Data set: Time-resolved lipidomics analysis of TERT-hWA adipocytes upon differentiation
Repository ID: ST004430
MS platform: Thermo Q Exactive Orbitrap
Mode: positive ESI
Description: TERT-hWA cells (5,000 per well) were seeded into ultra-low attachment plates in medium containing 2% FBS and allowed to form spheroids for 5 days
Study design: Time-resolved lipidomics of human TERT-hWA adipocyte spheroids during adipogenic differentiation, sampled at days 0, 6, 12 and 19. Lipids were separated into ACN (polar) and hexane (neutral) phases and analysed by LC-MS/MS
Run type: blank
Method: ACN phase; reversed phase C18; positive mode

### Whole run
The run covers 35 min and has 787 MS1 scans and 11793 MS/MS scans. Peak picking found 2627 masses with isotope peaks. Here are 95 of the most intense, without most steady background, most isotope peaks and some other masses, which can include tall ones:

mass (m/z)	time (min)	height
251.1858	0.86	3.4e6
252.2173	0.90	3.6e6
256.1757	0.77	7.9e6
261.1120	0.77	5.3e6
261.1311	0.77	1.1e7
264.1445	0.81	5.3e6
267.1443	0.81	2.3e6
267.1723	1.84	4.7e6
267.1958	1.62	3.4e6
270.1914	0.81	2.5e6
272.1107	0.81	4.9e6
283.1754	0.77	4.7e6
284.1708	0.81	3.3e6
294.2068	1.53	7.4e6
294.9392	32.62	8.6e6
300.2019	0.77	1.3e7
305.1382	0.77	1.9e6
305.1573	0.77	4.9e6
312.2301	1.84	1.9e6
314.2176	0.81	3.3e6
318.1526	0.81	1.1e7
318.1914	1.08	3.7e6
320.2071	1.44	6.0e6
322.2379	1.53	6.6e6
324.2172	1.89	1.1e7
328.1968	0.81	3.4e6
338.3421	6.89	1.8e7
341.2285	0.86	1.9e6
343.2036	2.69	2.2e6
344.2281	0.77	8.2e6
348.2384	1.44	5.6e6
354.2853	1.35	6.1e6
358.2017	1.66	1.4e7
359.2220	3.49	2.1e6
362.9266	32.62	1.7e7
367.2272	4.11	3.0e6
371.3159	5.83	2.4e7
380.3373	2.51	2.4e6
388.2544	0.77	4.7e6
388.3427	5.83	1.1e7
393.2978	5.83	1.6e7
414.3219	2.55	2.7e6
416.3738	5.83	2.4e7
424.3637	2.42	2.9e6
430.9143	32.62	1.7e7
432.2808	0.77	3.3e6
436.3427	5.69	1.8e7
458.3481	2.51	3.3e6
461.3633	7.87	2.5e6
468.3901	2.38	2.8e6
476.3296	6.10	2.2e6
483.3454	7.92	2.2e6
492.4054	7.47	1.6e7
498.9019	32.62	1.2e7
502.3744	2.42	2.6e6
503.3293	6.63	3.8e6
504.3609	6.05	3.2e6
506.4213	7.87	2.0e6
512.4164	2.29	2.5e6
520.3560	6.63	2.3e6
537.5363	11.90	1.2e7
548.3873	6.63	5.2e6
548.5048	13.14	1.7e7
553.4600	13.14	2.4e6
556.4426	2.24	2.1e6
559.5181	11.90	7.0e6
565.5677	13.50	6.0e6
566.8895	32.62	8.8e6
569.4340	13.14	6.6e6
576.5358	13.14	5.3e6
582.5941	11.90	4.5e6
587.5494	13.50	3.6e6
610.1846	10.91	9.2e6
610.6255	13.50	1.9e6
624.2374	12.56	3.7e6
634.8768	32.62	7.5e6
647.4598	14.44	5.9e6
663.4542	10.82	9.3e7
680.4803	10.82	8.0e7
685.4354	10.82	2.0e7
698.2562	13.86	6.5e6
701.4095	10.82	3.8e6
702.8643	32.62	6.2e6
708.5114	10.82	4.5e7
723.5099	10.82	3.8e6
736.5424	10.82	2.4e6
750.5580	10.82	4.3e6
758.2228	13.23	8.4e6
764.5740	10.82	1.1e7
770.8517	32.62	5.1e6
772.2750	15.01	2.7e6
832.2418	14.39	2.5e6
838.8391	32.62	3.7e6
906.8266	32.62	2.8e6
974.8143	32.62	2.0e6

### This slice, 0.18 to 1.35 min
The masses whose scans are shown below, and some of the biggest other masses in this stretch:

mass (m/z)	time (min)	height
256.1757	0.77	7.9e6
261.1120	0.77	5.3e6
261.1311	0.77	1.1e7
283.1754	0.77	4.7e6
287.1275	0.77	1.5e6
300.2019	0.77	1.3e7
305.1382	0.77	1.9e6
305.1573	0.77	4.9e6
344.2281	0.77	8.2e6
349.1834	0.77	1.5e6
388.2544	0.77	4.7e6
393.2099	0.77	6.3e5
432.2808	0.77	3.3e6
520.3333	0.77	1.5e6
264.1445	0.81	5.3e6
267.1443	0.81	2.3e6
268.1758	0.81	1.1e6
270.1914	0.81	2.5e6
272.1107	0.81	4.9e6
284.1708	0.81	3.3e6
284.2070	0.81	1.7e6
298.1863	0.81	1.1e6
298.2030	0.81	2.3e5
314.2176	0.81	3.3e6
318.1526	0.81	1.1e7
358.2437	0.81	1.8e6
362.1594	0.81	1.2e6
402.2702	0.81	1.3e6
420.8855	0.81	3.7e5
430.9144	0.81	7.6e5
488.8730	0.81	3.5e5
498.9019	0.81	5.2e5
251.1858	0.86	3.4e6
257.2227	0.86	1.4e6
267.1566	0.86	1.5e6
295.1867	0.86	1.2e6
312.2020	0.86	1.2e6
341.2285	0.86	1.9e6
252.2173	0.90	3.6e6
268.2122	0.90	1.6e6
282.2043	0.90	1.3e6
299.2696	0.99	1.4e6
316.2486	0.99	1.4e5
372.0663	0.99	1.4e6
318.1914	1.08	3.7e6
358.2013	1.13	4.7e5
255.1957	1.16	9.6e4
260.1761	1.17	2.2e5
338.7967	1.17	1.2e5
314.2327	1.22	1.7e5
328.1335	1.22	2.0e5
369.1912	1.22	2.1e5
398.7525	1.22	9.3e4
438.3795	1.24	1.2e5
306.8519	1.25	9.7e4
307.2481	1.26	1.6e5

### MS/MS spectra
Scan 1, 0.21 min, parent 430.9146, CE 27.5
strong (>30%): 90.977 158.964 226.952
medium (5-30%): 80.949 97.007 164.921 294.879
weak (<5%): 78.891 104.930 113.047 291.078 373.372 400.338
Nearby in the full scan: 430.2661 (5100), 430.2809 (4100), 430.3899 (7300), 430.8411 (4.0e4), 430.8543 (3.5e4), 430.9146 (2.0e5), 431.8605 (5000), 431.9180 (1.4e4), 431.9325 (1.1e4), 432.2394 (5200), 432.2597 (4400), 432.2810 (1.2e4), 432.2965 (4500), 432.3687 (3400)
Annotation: Reads as salt cluster ion.

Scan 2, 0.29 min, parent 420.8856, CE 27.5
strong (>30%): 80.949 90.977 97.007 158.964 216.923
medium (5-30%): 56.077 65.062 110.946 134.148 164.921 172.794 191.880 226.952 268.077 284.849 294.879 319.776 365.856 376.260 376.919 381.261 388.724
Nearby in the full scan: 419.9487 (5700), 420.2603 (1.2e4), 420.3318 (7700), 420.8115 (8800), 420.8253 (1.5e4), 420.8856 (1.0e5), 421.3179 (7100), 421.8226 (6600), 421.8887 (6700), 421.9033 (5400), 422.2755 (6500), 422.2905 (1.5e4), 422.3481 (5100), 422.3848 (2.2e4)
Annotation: Reads as inorganic or metal-containing ion.

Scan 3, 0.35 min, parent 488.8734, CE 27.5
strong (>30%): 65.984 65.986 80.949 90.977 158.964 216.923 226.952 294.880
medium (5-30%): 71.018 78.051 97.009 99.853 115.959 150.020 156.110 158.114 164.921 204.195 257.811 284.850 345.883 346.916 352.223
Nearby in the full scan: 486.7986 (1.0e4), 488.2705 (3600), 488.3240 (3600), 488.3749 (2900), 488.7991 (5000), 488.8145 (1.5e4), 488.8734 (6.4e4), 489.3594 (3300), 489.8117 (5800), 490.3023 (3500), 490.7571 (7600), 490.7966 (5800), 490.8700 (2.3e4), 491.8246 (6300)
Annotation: Reads as inorganic or metal-containing ion.

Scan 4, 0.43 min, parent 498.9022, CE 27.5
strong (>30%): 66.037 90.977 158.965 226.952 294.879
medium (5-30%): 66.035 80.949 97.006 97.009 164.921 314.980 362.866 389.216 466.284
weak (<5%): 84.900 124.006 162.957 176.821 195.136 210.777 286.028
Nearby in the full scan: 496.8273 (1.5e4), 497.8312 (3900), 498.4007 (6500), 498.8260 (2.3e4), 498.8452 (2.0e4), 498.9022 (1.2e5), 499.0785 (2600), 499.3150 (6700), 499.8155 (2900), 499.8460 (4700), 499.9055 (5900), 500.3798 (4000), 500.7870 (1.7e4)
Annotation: Reads as salt cluster ion.

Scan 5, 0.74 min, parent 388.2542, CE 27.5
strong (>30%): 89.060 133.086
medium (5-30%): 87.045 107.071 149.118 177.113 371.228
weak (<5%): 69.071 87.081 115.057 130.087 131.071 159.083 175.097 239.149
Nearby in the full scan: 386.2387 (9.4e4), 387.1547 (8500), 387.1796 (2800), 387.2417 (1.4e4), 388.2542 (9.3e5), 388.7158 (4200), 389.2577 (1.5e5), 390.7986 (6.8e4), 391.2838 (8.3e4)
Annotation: Likely Octaethylene glycol, OCCOCCOCCOCCOCCOCCOCCOCCO (C16H34O9, [M+NH4]+). Likely class: Organooxygen compounds.
Fragment ions: 87.045 C4H7O2+ | 89.060 C4H9O2+ (piece *CCOCCO) | 107.071 C4H11O3+ (piece *OCCOCCO) | 133.086 C6H13O3+ (piece *CCOCCOCCO) | 149.118 C7H17O3+ | 177.113 C8H17O4+ (piece *CCOCCOCCOCCO) | 371.228 C16H35O9+
Structure candidates for C16H34O9 [M+NH4]+, most likely first: Octaethylene glycol, OCCOCCOCCOCCOCCOCCOCCOCCO (89%) | not listed (11%)

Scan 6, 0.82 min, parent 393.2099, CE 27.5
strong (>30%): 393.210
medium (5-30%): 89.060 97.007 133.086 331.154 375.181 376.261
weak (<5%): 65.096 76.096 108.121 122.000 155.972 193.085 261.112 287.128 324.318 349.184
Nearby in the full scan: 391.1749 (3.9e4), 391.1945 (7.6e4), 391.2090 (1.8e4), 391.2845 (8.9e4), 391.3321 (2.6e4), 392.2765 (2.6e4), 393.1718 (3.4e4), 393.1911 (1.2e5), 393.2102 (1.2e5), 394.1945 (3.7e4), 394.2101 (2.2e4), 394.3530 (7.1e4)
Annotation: Elutes with scan 5, and together they fit one molecule, C16H34O9, as [M+NH4]+ there and [M+Na]+ here. The ion is then C16H34NaO9+.

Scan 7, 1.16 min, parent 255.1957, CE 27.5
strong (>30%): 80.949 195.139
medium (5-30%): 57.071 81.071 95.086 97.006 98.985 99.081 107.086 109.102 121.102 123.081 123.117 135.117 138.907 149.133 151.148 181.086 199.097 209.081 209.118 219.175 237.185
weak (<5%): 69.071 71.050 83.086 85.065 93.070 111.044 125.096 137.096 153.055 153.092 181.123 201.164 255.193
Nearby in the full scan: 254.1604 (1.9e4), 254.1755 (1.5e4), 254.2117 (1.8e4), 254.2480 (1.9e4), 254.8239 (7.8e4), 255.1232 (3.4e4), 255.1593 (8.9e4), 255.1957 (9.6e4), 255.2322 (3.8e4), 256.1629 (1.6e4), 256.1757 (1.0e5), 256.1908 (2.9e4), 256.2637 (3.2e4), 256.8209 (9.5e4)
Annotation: Composition C15H27O3+; not identified further. Much of the strong signal is not assigned to this ion. The spectrum may be mixed.

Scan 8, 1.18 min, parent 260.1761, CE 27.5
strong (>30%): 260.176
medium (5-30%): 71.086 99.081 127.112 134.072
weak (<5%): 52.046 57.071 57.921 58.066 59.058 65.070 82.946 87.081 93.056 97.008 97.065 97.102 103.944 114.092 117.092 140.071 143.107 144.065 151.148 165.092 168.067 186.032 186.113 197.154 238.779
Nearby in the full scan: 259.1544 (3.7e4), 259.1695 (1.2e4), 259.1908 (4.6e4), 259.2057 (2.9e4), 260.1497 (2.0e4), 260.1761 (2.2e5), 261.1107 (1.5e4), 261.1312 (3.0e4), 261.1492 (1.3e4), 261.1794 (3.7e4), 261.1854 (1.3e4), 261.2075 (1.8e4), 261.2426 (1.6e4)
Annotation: By mass alone: 134.072 C7H8N3+, 127.112 C8H15O+, 99.081 C6H11O+, 87.081 C5H11O+.

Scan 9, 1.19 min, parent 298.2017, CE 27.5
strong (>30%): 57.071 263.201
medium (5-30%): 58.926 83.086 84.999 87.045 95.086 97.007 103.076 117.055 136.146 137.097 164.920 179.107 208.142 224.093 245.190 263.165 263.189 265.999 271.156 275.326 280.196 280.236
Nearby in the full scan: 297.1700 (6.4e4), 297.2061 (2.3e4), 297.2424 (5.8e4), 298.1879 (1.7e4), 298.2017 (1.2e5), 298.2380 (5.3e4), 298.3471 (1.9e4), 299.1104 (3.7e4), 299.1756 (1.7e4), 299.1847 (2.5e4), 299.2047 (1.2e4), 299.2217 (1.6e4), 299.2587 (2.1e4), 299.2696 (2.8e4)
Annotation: Ion formula probably C16H28NO4+. The spectrum may be mixed.
Fragment ions: 57.071 C4H9+ | 83.086 C6H11+ | 87.045 C4H7O2+ | 95.086 C7H11+ | 103.076 C5H11O2+ | 117.055 C5H9O3+ | 137.097 C9H13O+ | 179.107 C11H15O2+ | 263.165 C16H23O3+

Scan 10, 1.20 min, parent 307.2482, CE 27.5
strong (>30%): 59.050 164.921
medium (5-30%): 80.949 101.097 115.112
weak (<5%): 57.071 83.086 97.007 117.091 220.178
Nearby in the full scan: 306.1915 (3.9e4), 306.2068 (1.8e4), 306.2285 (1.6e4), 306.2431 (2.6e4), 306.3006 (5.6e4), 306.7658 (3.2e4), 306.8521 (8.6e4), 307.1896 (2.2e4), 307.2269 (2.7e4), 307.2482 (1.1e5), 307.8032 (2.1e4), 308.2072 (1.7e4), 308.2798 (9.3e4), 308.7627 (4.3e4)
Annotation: Composition C16H35O5+; not identified further. A better scan would help confirm this. Much of the strong signal is not assigned to this ion. The spectrum may be mixed.

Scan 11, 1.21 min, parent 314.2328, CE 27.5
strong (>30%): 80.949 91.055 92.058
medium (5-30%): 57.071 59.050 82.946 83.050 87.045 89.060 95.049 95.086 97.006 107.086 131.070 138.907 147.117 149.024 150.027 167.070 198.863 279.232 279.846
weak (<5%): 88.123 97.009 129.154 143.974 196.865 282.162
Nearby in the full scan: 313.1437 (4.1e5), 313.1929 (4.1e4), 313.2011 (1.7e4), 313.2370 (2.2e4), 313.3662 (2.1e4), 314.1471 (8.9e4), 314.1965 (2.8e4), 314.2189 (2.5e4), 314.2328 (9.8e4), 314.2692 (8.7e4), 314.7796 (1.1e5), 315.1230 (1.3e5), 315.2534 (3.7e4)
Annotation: Ion formula probably C17H32NO4+. Much of the strong signal is not assigned to this ion. The spectrum may be mixed.

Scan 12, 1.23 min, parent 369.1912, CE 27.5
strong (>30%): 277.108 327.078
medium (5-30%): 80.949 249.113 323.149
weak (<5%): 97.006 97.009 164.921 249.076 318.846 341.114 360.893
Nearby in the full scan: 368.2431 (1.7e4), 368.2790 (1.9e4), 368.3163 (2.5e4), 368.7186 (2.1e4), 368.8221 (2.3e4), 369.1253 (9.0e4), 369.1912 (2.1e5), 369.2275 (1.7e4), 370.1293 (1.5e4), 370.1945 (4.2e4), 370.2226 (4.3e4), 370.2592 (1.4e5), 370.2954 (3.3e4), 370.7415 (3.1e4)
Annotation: Likely formula C19H28O7 ([M+H]+, ion C19H29O7+). Much of the strong signal is not assigned to this ion.

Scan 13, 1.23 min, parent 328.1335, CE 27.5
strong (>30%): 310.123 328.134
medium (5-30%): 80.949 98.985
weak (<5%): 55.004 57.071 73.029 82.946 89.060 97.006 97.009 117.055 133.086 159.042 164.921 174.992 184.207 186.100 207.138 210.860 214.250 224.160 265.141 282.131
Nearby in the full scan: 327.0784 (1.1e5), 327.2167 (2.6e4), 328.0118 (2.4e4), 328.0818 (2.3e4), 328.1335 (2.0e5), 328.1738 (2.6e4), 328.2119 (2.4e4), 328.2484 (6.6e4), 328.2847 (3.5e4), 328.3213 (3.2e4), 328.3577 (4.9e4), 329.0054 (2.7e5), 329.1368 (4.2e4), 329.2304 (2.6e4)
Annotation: Losses from the precursor: H2O to 310.123. By mass alone: 133.086 C6H13O3+, 117.055 C5H9O3+, 89.060 C4H9O2+. The spectrum may be mixed.

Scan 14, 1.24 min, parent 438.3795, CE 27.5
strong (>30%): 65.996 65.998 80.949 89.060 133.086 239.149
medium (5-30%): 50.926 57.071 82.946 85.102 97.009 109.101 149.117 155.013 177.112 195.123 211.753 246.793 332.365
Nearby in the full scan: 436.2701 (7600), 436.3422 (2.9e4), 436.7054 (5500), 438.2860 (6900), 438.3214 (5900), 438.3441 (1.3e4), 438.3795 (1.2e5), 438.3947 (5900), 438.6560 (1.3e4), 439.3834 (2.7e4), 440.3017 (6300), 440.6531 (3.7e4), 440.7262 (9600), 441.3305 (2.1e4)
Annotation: Ion formula probably C23H52NO6+. Likely class: Organooxygen compounds.
Fragment ions: 57.071 C4H9+ | 85.102 C6H13+ | 109.101 C8H13+ | 149.117 C7H17O3+ | 195.123 C8H19O5+ | 239.149 C10H23O6+

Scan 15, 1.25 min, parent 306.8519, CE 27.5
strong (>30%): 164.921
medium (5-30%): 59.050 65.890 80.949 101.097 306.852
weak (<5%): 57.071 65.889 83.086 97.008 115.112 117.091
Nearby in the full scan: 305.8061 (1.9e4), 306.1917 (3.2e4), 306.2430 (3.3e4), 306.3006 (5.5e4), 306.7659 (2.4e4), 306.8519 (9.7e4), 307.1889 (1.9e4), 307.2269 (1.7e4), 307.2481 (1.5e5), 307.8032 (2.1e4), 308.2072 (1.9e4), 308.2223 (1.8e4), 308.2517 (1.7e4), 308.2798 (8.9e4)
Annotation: Reads as inorganic or metal-containing ion. The spectrum may be mixed.

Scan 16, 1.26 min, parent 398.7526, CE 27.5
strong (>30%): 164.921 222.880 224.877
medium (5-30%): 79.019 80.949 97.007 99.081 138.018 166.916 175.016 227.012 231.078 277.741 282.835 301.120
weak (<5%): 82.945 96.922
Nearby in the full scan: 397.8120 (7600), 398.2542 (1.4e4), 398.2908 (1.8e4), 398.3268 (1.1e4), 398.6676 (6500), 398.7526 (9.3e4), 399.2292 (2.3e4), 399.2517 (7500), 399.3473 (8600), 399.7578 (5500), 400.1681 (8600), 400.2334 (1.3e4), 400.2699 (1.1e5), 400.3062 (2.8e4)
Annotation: Reads as inorganic or metal-containing ion.

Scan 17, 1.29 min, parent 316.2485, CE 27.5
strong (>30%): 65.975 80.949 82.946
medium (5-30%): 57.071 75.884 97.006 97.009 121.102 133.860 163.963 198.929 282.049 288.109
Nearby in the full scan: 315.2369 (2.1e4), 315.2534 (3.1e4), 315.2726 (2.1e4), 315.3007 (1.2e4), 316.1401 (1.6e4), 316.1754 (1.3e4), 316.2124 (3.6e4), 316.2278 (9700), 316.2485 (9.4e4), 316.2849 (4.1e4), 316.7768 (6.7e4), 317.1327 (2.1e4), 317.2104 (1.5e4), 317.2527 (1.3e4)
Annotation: Ion formula probably C17H34NO4+. Another ion of the same compound would help confirm this. Much of the strong signal is not assigned to this ion. The spectrum may be mixed.

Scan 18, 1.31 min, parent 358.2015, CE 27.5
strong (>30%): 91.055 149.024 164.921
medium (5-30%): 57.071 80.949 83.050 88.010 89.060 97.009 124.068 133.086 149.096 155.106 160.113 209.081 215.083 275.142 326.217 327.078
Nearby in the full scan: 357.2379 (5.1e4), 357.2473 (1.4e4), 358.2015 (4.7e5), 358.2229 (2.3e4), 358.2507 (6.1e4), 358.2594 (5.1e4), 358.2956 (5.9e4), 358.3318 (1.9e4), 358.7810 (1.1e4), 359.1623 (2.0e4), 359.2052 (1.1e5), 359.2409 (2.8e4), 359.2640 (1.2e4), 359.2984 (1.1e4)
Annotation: Ion formula probably C21H28NO4+. A better scan would help confirm this.
Fragment ions: 57.071 C4H9+ | 83.050 C5H7O+ | 91.055 C7H7+ | 149.024 C8H5O3+ | 149.096 C10H13O+ | 160.113 C11H14N+ | 209.081 C11H13O4+

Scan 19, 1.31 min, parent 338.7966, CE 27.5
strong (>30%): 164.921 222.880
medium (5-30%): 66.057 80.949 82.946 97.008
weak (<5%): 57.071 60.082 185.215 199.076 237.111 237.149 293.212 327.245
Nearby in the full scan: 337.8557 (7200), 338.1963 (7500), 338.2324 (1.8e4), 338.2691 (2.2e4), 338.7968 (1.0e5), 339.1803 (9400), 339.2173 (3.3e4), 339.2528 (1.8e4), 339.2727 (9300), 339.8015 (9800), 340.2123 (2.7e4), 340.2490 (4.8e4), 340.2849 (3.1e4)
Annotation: Reads as inorganic or metal-containing ion.

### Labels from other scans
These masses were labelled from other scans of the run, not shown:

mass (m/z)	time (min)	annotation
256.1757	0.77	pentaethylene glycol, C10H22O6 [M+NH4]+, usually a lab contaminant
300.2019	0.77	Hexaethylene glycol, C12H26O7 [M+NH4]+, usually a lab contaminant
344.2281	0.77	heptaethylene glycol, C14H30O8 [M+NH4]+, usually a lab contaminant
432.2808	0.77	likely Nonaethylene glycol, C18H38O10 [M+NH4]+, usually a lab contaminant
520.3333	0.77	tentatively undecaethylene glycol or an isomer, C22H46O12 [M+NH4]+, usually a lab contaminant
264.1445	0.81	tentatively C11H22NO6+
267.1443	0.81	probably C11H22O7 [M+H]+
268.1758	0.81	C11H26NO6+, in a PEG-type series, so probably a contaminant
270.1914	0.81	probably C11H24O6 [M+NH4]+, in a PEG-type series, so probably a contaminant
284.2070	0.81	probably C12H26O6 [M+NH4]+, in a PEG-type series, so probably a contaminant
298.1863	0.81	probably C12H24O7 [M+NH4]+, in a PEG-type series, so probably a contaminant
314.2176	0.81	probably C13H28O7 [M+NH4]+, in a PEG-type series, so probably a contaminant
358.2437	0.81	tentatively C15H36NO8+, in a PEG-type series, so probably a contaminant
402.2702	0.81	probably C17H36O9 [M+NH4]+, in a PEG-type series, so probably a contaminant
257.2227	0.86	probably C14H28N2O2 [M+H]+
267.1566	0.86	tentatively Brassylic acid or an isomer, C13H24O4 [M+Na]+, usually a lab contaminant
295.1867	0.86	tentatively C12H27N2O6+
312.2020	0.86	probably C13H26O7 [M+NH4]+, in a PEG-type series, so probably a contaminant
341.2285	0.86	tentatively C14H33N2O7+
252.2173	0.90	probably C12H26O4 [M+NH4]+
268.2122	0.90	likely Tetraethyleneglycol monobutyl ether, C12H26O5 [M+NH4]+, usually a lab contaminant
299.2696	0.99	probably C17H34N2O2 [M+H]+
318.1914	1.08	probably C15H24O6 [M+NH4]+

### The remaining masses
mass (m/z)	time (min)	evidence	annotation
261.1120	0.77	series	probably an ethoxylated polymer, one of a series 44.026 Da apart in neutral mass
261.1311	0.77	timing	probably [M+Na]+ of the molecule that gives 256.1757 (pentaethylene glycol), usually a lab contaminant
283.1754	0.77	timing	probably [M+H]+ of the molecule that gives 300.2019 (Hexaethylene glycol), usually a lab contaminant
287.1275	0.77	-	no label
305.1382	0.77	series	probably an ethoxylated polymer, one of a series 44.026 Da apart in neutral mass
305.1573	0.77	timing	probably [M+Na]+ of the molecule that gives 300.2019 (Hexaethylene glycol), usually a lab contaminant
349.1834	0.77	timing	probably [M+Na]+ of the molecule that gives 344.2281 (heptaethylene glycol), usually a lab contaminant
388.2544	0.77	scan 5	likely Octaethylene glycol, C16H34O9 [M+NH4]+, usually a lab contaminant
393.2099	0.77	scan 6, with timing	probably [M+Na]+ of the molecule that gives 388.2544 (likely Octaethylene glycol), usually a lab contaminant
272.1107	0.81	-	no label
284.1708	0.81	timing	probably [M+NH4]+ of the molecule that gives 267.1443 (C11H22O7)
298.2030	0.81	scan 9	tentatively C16H28NO4+ (the spectrum may be mixed)
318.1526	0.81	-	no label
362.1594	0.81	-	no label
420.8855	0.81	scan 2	probably an inorganic or metal-containing ion
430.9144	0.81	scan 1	probably a salt cluster ion
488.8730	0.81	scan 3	probably an inorganic or metal-containing ion
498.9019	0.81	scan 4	probably a salt cluster ion
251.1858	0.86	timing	probably [M+H]+ of the molecule that gives 268.2122 (likely Tetraethyleneglycol monobutyl ether), usually a lab contaminant
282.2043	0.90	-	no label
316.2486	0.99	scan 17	tentatively C17H34NO4+ (the spectrum may be mixed)
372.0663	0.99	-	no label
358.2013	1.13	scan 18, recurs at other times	tentatively C21H28NO4+ (perhaps background, or a peak's tail)
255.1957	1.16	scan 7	probably C15H27O3+ (the spectrum may be mixed)
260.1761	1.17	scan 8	no label
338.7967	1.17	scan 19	probably an inorganic or metal-containing ion
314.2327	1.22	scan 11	tentatively C17H32NO4+ (the spectrum may be mixed)
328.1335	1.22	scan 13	no label
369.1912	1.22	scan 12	probably C19H28O7 [M+H]+ (the spectrum may be mixed)
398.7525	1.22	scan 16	probably an inorganic or metal-containing ion
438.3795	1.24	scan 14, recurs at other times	tentatively C23H52NO6+ (perhaps background, or a peak's tail)
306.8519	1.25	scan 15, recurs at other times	probably an inorganic or metal-containing ion (perhaps background, or a peak's tail)
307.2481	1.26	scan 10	probably C16H35O5+ (the spectrum may be mixed)

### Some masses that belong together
- At 0.77 min, 2 masses probably come from one molecule, likely Octaethylene glycol (C16H34O9), usually a lab contaminant: 388.2544 [M+NH4]+ and 393.2099 [M+Na]+.
- At 0.77 min, 3 masses probably come from one molecule, Hexaethylene glycol (C12H26O7), usually a lab contaminant: 300.2019 [M+NH4]+, 283.1754 [M+H]+ and 305.1573 [M+Na]+.
- At 0.77 min, 2 masses probably come from one molecule, heptaethylene glycol (C14H30O8), usually a lab contaminant: 344.2281 [M+NH4]+ and 349.1834 [M+Na]+.
- At 0.77 min, 2 masses probably come from one molecule, pentaethylene glycol (C10H22O6), usually a lab contaminant: 256.1757 [M+NH4]+ and 261.1311 [M+Na]+.
- At 0.81 min, 2 masses probably come from one molecule, C11H22O7: 267.1443 [M+H]+ and 284.1708 [M+NH4]+.
- At 0.90 min, 2 masses probably come from one molecule, likely Tetraethyleneglycol monobutyl ether (C12H26O5), usually a lab contaminant: 268.2122 [M+NH4]+ and 251.1858 [M+H]+.